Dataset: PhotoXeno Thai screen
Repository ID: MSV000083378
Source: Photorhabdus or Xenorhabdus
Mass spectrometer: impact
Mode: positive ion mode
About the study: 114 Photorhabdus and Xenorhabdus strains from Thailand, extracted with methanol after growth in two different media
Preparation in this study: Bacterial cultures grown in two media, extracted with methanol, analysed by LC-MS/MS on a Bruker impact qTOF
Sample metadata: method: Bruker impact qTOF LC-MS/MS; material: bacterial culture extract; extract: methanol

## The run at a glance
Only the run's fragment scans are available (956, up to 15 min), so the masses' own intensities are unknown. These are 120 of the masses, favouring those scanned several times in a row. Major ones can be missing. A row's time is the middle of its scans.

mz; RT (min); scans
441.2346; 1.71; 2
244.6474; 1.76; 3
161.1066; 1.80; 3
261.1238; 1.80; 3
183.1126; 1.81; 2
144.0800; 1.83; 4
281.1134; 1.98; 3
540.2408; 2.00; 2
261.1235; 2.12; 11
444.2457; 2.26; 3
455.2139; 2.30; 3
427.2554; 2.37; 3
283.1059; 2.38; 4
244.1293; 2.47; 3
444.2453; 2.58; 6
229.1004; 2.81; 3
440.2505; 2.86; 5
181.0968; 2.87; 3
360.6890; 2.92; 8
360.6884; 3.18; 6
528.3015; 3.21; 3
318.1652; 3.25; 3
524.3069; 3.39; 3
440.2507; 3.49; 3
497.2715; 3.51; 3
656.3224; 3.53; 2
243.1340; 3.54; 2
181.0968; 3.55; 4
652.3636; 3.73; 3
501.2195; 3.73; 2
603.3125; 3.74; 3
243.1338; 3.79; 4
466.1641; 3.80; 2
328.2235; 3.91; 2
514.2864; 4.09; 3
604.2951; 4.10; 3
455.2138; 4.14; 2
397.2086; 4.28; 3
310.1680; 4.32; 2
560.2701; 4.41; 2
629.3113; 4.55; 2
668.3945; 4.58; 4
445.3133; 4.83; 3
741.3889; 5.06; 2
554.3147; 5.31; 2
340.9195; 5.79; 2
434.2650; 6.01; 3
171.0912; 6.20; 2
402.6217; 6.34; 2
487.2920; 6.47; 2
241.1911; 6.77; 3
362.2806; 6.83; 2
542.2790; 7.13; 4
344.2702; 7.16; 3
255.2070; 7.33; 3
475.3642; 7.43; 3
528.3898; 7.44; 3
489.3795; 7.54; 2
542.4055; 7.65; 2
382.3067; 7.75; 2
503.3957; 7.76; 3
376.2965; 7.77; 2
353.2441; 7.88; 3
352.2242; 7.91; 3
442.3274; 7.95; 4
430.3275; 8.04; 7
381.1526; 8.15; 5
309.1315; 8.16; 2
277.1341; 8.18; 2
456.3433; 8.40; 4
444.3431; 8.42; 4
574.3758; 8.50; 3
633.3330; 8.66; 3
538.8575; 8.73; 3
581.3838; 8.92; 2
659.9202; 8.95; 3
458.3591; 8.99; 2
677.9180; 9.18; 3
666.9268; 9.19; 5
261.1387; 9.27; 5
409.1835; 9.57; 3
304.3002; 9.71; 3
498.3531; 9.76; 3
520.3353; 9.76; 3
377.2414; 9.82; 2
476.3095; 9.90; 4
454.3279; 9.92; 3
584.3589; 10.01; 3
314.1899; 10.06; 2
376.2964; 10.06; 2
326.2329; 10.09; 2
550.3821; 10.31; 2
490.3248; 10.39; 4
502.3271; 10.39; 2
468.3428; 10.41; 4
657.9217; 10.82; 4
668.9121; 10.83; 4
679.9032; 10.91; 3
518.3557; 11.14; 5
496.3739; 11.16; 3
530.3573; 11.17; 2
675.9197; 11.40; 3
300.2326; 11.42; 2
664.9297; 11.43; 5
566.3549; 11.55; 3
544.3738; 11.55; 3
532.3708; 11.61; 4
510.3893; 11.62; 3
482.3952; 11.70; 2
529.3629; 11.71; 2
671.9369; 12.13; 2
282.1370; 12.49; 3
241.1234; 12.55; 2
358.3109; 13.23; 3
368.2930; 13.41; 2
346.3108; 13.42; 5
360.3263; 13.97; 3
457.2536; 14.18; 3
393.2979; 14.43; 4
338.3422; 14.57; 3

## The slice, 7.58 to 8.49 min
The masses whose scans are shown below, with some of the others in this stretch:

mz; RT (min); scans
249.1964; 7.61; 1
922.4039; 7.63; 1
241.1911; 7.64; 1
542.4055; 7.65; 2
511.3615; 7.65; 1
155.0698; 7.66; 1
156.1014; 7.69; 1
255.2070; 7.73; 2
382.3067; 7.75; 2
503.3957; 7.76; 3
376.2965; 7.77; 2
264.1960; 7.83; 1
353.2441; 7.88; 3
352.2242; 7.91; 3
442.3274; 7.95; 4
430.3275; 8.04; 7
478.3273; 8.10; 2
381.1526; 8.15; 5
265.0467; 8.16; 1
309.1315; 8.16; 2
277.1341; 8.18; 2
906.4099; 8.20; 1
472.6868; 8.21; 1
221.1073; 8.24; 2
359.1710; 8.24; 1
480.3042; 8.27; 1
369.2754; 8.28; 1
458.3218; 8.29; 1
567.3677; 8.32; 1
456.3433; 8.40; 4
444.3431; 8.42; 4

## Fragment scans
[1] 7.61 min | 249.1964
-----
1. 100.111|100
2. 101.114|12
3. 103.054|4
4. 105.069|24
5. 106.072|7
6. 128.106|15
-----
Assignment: Ion C15H25N2O+, likely [M+H]+ of C15H24N2O; structure open.
Peak formulas, by exact mass: 100.111 C6H14N+ (C9H11NO lost) | 103.054 C8H7+ (C7H18N2O lost) | 105.069 C8H9+ (C7H16N2O lost) | 128.106 C7H14NO+ (C8H11N lost)

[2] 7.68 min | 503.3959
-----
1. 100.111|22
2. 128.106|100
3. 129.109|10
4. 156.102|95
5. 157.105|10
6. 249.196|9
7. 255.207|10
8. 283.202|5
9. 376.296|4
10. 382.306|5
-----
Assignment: [M+H]+ of C29H50N4O3; a weak lead is CNC(CC(C)C)C(=O)N(C)C(CC(C)C)C(=O)N(C)C(CC(C)C)C(=O)NCCc1ccccc1 or something close to it. Class: Carboxylic acids and derivatives.
Peak formulas, by exact mass: 100.111 C6H14N+ | 128.106 C7H14NO+ | 156.102 C8H14NO2+ | 249.196 C15H25N2O+ | 255.207 C14H27N2O2+ | 283.202 C15H27N2O3+

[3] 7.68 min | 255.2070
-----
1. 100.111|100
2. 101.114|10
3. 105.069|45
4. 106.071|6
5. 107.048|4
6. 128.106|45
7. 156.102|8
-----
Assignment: Formula candidates: C14H27N2O2+, score 0.84. Under C14H27N2O2+: assigned product ions: 156.102 C8H14NO2+, 128.106 C7H14NO+, 107.048 C7H7O+, 105.069 C8H9+, 100.111 C6H14N+.

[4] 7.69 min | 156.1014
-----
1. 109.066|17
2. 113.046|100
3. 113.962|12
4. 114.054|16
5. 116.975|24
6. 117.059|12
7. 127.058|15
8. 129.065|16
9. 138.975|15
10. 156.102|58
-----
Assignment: Ion C8H14NO2+, likely [M+H]+ of C8H13NO2; structure open.

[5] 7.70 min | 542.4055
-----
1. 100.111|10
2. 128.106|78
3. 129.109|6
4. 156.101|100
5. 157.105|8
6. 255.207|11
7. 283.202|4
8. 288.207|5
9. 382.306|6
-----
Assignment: Fragments with one fitting formula: 156.101 C8H14NO2+, 100.111 C6H14N+.

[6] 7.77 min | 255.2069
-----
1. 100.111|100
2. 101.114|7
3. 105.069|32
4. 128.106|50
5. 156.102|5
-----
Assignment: Formula candidates: C14H27N2O2+, score 0.89. Under C14H27N2O2+: peaks explained: 156.102 C8H14NO2+, 128.106 C7H14NO+, 105.069 C8H9+, 100.111 C6H14N+.

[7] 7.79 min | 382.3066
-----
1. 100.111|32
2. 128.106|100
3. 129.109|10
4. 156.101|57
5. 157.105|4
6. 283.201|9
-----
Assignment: Formula candidates: C21H40N3O3+, score 0.71. Top candidate: [M+H]+ of C21H39N3O3. Under C21H40N3O3+: peaks explained: 283.201 C15H27N2O3+, 156.101 C8H14NO2+, 128.106 C7H14NO+, 100.111 C6H14N+.

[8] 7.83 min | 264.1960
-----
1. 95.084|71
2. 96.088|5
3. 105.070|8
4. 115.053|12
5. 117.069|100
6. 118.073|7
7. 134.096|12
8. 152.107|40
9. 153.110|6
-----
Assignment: Ion C16H26NO2+, likely [M+H]+ of C16H25NO2; structure open. Class: Benzene and substituted derivatives.
Peak formulas, by exact mass: 95.084 C7H11+ (C9H15NO2 lost) | 105.070 C8H9+ (C8H17NO2 lost) | 115.053 C9H7+ | 117.069 C9H9+ (C7H17NO2 lost) | 134.096 C9H12N+ (C7H14O2 lost) | 152.107 C9H14NO+ (C7H12O lost)

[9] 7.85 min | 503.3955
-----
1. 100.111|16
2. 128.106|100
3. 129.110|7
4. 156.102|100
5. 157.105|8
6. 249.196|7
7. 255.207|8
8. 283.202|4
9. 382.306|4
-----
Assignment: [M+H]+ of C29H50N4O3; a weak lead is CNC(CC(C)C)C(=O)N(C)C(CC(C)C)C(=O)N(C)C(CC(C)C)C(=O)NCCc1ccccc1 or something close to it. Class: Carboxylic acids and derivatives.
Peak formulas, by exact mass: 100.111 C6H14N+ | 128.106 C7H14NO+ | 156.102 C8H14NO2+ | 249.196 C15H25N2O+

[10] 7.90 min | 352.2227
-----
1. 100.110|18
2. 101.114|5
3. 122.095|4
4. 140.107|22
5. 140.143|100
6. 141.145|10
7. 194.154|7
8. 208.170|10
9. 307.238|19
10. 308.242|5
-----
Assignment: Fragments with one fitting formula: 140.143 C9H18N+, 140.107 C8H14NO+, 100.110 C6H14N+. Formula candidates: C18H30N3O4+, score 0.26.

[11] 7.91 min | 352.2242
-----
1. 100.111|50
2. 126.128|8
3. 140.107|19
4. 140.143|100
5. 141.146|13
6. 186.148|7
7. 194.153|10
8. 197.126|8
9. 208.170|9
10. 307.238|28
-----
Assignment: Fragments with one fitting formula: 140.143 C9H18N+, 140.107 C8H14NO+, 126.128 C8H16N+, 100.111 C6H14N+.

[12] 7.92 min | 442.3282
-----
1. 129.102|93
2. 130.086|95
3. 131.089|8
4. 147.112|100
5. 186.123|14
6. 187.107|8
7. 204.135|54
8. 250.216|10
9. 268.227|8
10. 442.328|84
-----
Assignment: Ion C23H44N3O5+, likely [M+H]+ of C23H43N3O5; structure open.
Peak formulas, by exact mass: 130.086 C6H12NO2+ | 147.112 C6H15N2O2+ | 186.123 C8H16N3O2+ | 187.107 C8H15N2O3+ | 250.216 C16H28NO+ (C7H16N2O4 lost) | 268.227 C16H30NO2+ (C7H14N2O3 lost) | 442.328 precursor

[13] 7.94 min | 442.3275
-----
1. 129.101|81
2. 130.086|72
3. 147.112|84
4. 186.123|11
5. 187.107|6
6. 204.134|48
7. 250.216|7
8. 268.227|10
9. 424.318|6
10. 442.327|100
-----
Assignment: Ion C23H44N3O5+, likely [M+H]+ of C23H43N3O5; structure open.
Peak formulas, by exact mass: 130.086 C6H12NO2+ | 147.112 C6H15N2O2+ | 186.123 C8H16N3O2+ | 187.107 C8H15N2O3+ | 250.216 C16H28NO+ (C7H16N2O4 lost) | 268.227 C16H30NO2+ (C7H14N2O3 lost) | 442.327 precursor

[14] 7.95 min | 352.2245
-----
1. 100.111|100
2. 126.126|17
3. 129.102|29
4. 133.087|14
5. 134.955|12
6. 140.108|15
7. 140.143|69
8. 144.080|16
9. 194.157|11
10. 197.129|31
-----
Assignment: Fragments with one fitting formula: 144.080 C10H10N+, 140.143 C9H18N+, 100.111 C6H14N+. Formula candidates: C16H35NO5P+, score 0.20.

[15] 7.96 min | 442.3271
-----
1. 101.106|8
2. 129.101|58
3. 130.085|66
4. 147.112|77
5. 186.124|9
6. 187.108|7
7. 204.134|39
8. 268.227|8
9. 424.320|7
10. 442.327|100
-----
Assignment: Ion C23H44N3O5+, likely [M+H]+ of C23H43N3O5; structure open.
Peak formulas, by exact mass: 101.106 C5H13N2+ | 130.085 C6H12NO2+ | 147.112 C6H15N2O2+ | 442.327 precursor

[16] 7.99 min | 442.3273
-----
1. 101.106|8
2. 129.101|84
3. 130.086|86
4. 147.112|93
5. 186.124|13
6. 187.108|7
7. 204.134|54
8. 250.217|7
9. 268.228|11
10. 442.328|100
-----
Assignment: Ion C23H44N3O5+, likely [M+H]+ of C23H43N3O5; structure open.
Peak formulas, by exact mass: 101.106 C5H13N2+ | 130.086 C6H12NO2+ | 147.112 C6H15N2O2+ | 442.328 precursor

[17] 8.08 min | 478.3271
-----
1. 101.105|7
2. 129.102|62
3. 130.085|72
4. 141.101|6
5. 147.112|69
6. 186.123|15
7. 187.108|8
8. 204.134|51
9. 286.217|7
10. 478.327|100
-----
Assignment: Ion formula probably C26H44N3O5+. Class: Carboxylic acids and derivatives.
Peak formulas, by exact mass: 130.085 C6H12NO2+ | 141.101 C7H13N2O+ | 147.112 C6H15N2O2+ | 186.123 C8H16N3O2+ | 187.108 C8H15N2O3+ | 478.327 precursor

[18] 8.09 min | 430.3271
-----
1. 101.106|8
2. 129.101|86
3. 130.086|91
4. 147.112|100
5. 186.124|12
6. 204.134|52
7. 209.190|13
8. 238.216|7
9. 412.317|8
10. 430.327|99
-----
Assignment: Ion C22H44N3O5+, likely [M+H]+ of C22H43N3O5; structure open. Class: Polypeptides.
Ranked candidates for C22H43N3O5 [M+H]+: 0.22 CCCCCCCCCCCC(O)CC(=O)NCC(=O)NC(CCCCN)C(=O)O (in silico) | 0.78 not listed
Peak formulas, by exact mass: 101.106 C5H13N2+ | 130.086 C6H12NO2+ | 147.112 C6H15N2O2+ | 209.190 C14H25O+ | 238.216 C15H28NO+ (C7H16N2O4 lost) | 412.317 C22H42N3O4+ (H2O lost) | 430.327 precursor

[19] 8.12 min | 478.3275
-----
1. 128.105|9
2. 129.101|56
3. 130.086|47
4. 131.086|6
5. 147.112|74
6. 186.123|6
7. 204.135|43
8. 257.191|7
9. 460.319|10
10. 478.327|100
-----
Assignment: Ion formula probably C26H44N3O5+. Class: Carboxylic acids and derivatives.
Peak formulas, by exact mass: 128.105 C7H14NO+ | 130.086 C6H12NO2+ | 147.112 C6H15N2O2+ | 186.123 C8H16N3O2+ | 478.327 precursor

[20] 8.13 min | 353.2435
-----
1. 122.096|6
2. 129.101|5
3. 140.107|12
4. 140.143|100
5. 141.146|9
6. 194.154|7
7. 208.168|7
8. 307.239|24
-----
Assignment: Ion formula probably C19H33N2O4+.
Peak formulas, by exact mass: 122.096 C8H12N+ | 140.143 C9H18N+ | 208.168 C13H22NO+ (C6H11NO3 lost)

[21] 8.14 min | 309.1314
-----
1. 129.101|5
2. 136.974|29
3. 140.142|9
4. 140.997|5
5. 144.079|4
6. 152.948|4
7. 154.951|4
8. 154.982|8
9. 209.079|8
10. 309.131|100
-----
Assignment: Unassigned.

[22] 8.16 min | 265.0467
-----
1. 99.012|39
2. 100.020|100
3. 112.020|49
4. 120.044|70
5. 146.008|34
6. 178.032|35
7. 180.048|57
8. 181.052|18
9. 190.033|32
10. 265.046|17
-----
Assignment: Ion C12H13N2OS2+, likely [M+H]+ of C12H12N2OS2; structure open.
Ranked candidates for C12H12N2OS2 [M+H]+: 0.19 Oc1ccccc1C1=NC(C2N=CCS2)CS1 (in silico) | 0.81 not listed
Peak formulas, by exact mass: 100.020 C4H6NS+ (C8H7NOS lost) | 112.020 C5H6NS+ (C7H7NOS lost) | 120.044 C7H6NO+ (C5H7NS2 lost) | 146.008 C5H8NS2+ (C7H5NO lost) | 178.032 C9H8NOS+ (C3H5NS lost) | 180.048 C9H10NOS+ (C3H3NS lost) | 265.046 precursor

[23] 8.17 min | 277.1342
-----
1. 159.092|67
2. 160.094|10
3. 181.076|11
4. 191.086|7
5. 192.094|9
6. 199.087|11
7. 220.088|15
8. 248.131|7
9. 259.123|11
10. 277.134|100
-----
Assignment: Ion formula probably C18H17N2O+.
Peak formulas, by exact mass: 159.092 C10H11N2+ (C8H6O lost) | 220.088 C16H12O+• | 259.123 C18H15N2+ (H2O lost) | 277.134 precursor

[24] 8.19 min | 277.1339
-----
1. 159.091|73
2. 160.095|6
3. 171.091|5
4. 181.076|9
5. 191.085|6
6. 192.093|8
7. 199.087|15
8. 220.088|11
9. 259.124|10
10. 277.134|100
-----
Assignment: Ion formula probably C18H17N2O+.
Peak formulas, by exact mass: 159.091 C10H11N2+ (C8H6O lost) | 171.091 C11H11N2+ (C7H6O lost) | 181.076 C12H9N2+ (C6H8O lost) | 191.085 C15H11+ (C3H6N2O lost) | 192.093 C15H12+• | 220.088 C16H12O+• | 277.134 precursor

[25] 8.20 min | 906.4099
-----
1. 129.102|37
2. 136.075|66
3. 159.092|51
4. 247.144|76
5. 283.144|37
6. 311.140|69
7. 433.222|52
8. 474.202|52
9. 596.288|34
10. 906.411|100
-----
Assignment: Ion C52H56N7O8+, likely [M+H]+ of C52H55N7O8; structure open. Class: Carboxylic acids and derivatives.
Peak formulas, by exact mass: 136.075 C8H10NO+ | 159.092 C10H11N2+ | 247.144 C14H19N2O2+ | 283.144 C17H19N2O2+ | 906.411 precursor

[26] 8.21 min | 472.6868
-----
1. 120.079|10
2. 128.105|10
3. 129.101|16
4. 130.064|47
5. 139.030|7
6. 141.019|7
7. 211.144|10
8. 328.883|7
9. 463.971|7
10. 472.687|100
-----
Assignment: Fragments with one fitting formula: 130.064 C9H8N+.

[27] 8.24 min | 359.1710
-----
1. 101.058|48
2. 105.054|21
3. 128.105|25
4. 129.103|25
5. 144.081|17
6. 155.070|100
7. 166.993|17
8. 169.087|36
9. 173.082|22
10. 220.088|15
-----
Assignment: Fragments with one fitting formula: 144.081 C10H10N+, 105.054 C4H9O3+.

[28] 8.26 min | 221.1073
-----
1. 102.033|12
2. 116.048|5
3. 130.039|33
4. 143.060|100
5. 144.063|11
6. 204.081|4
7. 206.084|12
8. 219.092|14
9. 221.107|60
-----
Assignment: Ion C15H13N2+, likely [M+H]+ of C15H12N2; structure open. Class: Diazanaphthalenes.
Ranked candidates for C15H12N2 [M+H]+: 0.37 2-methyl-3-phenylquinoxaline, Cc1nc2ccccc2nc1-c1ccccc1 | 0.63 not listed
Peak formulas, by exact mass: 102.033 C7H4N+ (C8H9N lost) | 116.048 C8H6N+ (C7H7N lost) | 143.060 C9H7N2+ (C6H6 lost) | 204.081 C15H10N+ (NH3 lost) | 206.084 C14H10N2+• | 221.107 precursor

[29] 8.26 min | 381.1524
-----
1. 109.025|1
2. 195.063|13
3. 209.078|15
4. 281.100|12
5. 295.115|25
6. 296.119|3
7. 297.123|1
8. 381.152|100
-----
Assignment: Ion C17H26NaO8+, likely [M+Na]+ of C17H26O8; structure open.
Ranked candidates for C17H26O8 [M+Na]+: 0.15 CC1CCC(=O)OC(C)CC(=O)OC(C)CC(=O)OC(C)CC(=O)O1 (in silico) | 0.05 CCC1CC(=O)OC(C)CC(=O)OC(C)CC(=O)OC(C)CC(=O)O1 (in silico) | 0.80 not listed
Peak formulas, by exact mass: 109.025 C4H6NaO2+ | 195.063 C10H11O4+ (C7H15NaO4 lost) | 281.100 C14H17O6+ | 381.152 precursor

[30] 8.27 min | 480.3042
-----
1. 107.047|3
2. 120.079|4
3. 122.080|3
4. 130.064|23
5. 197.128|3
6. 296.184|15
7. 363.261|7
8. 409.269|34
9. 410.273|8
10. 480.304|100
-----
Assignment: Ion formula probably C23H43N3NaO6+. Another ion of the same compound would help confirm this.
Peak formulas, by exact mass: 120.079 C8H10N+ | 122.080 C4H12NO3+ | 130.064 C9H8N+ | 296.184 C16H26NO4+ (C7H17N2NaO2 lost) | 409.269 C22H37N2O5+ | 480.304 precursor

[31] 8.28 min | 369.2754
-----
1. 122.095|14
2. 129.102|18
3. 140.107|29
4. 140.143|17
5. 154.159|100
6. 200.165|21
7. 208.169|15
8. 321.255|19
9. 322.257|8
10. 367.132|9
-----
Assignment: Fragments with one fitting formula: 154.159 C10H20N+, 140.143 C9H18N+, 140.107 C8H14NO+, 122.095 C8H12N+. Formula candidates: C20H37N2O4+, score 0.49.

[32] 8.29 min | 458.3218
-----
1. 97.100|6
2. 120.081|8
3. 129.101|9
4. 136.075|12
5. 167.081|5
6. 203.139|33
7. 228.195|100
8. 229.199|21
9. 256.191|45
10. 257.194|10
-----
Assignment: Ion C23H44N3O6+, likely [M+H]+ of C23H43N3O6; structure open.
Ranked candidates for C23H43N3O6 [M+H]+: 0.04 CCCCCC(O)CC(=O)NC(C(=O)NC(C)C(=O)NC(CC(C)C)C(=O)O)C(C)CC (in silico) | 0.03 CCCCC(C)C(O)CC(=O)NC(C(=O)NC(C)C(=O)NC(CC(C)C)C(=O)O)C(C)C (in silico) | 0.03 CCCCC(C)C(O)CC(=O)NC(C(=O)NC(C)C(=O)NC(C(=O)O)C(C)CC)C(C)C (in silico) | 0.90 not listed
Peak formulas, by exact mass: 97.100 C7H13+ | 120.081 C8H10N+ | 136.075 C8H10NO+ | 167.081 C8H11N2O2+ | 203.139 C9H19N2O3+ | 228.195 C13H26NO2+

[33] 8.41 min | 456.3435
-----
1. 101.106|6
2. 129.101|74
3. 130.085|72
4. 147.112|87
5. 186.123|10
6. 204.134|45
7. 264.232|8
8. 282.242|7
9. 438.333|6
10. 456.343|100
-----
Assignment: Ion C24H46N3O5+, likely [M+H]+ of C24H45N3O5; structure open. Class: Carboxylic acids and derivatives.
Ranked candidates for C24H45N3O5 [M+H]+: 0.17 CCCCCCC=CCCCCCC(O)CC(=O)NCC(=O)NC(CCCCN)C(=O)O (in silico) | 0.83 not listed
Peak formulas, by exact mass: 101.106 C5H13N2+ | 130.085 C6H12NO2+ | 147.112 C6H15N2O2+ | 186.123 C8H16N3O2+ | 264.232 C17H30NO+ (C7H16N2O4 lost) | 282.242 C17H32NO2+ (C7H14N2O3 lost) | 456.343 precursor

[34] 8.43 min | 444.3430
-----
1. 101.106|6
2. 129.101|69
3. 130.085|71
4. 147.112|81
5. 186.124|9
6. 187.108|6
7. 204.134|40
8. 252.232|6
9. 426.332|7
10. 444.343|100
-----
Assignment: Ion C23H46N3O5+, likely [M+H]+ of C23H45N3O5; structure open.
Ranked candidates for C23H45N3O5 [M+H]+: 0.22 CCCCCCCCCCCCC(O)CC(=O)NCC(=O)NC(CCCCN)C(=O)O (in silico) | 0.78 not listed
Peak formulas, by exact mass: 101.106 C5H13N2+ | 130.085 C6H12NO2+ | 147.112 C6H15N2O2+ | 187.108 C8H15N2O3+ | 252.232 C16H30NO+ (C7H16N2O4 lost) | 426.332 C23H44N3O4+ (H2O lost) | 444.343 precursor

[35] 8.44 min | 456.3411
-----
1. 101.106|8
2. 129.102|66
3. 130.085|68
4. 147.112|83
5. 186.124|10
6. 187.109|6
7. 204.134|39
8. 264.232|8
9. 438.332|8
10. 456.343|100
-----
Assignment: Ion C24H46N3O5+, likely [M+H]+ of C24H45N3O5; structure open. Class: Carboxylic acids and derivatives.
Ranked candidates for C24H45N3O5 [M+H]+: 0.17 CCCCCCC=CCCCCCC(O)CC(=O)NCC(=O)NC(CCCCN)C(=O)O (in silico) | 0.83 not listed
Peak formulas, by exact mass: 101.106 C5H13N2+ | 130.085 C6H12NO2+ | 147.112 C6H15N2O2+ | 264.232 C17H30NO+ (C7H16N2O4 lost) | 438.332 C24H44N3O4+ (H2O lost) | 456.343 precursor

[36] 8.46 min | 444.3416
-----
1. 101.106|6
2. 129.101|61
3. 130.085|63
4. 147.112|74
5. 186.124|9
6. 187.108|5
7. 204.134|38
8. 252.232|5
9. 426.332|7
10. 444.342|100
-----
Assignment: Ion C23H46N3O5+, likely [M+H]+ of C23H45N3O5; structure open.
Ranked candidates for C23H45N3O5 [M+H]+: 0.22 CCCCCCCCCCCCC(O)CC(=O)NCC(=O)NC(CCCCN)C(=O)O (in silico) | 0.78 not listed
Peak formulas, by exact mass: 101.106 C5H13N2+ | 130.085 C6H12NO2+ | 147.112 C6H15N2O2+ | 252.232 C16H30NO+ (C7H16N2O4 lost) | 426.332 C23H44N3O4+ (H2O lost) | 444.342 precursor

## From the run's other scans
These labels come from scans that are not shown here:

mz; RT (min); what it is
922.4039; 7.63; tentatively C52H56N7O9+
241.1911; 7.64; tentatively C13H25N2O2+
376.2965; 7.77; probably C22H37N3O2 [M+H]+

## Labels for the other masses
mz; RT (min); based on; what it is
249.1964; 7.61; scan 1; probably C15H24N2O [M+H]+
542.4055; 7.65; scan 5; no label
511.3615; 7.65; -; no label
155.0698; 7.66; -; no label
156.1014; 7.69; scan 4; probably C8H13NO2 [M+H]+
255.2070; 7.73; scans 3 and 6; no label
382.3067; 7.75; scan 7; no label
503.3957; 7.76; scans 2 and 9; tentatively CNC(CC(C)C)C(=O)N(C)C(CC(C)C)C(=O)N(C)C(CC(C)C)C(=O)NCCc1ccccc1 or an isomer, C29H50N4O3 [M+H]+
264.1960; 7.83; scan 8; probably C16H25NO2 [M+H]+
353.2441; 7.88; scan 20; tentatively C19H33N2O4+
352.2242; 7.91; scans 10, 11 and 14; no label
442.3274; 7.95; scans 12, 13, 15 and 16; probably C23H43N3O5 [M+H]+
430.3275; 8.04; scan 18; probably C22H43N3O5 [M+H]+
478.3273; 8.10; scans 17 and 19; tentatively C26H44N3O5+
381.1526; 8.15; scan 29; probably C17H26O8 [M+Na]+
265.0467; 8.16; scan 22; probably C12H12N2OS2 [M+H]+
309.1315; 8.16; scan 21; no label
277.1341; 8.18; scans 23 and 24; tentatively C18H17N2O+
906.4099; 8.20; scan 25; probably C52H55N7O8 [M+H]+
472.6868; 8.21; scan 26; no label
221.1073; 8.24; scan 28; probably C15H12N2 [M+H]+
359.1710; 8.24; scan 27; no label
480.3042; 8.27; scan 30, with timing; probably [M+Na]+ of the molecule that gives 458.3218 (C23H43N3O6)
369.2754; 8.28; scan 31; no label
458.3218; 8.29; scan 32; probably C23H43N3O6 [M+H]+
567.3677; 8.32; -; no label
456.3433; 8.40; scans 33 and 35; probably C24H45N3O5 [M+H]+
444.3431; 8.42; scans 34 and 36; probably C23H45N3O5 [M+H]+

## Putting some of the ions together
- At 8.29 min, 2 masses probably come from one molecule, C23H43N3O6: 458.3218 [M+H]+ and 480.3042 [M+Na]+.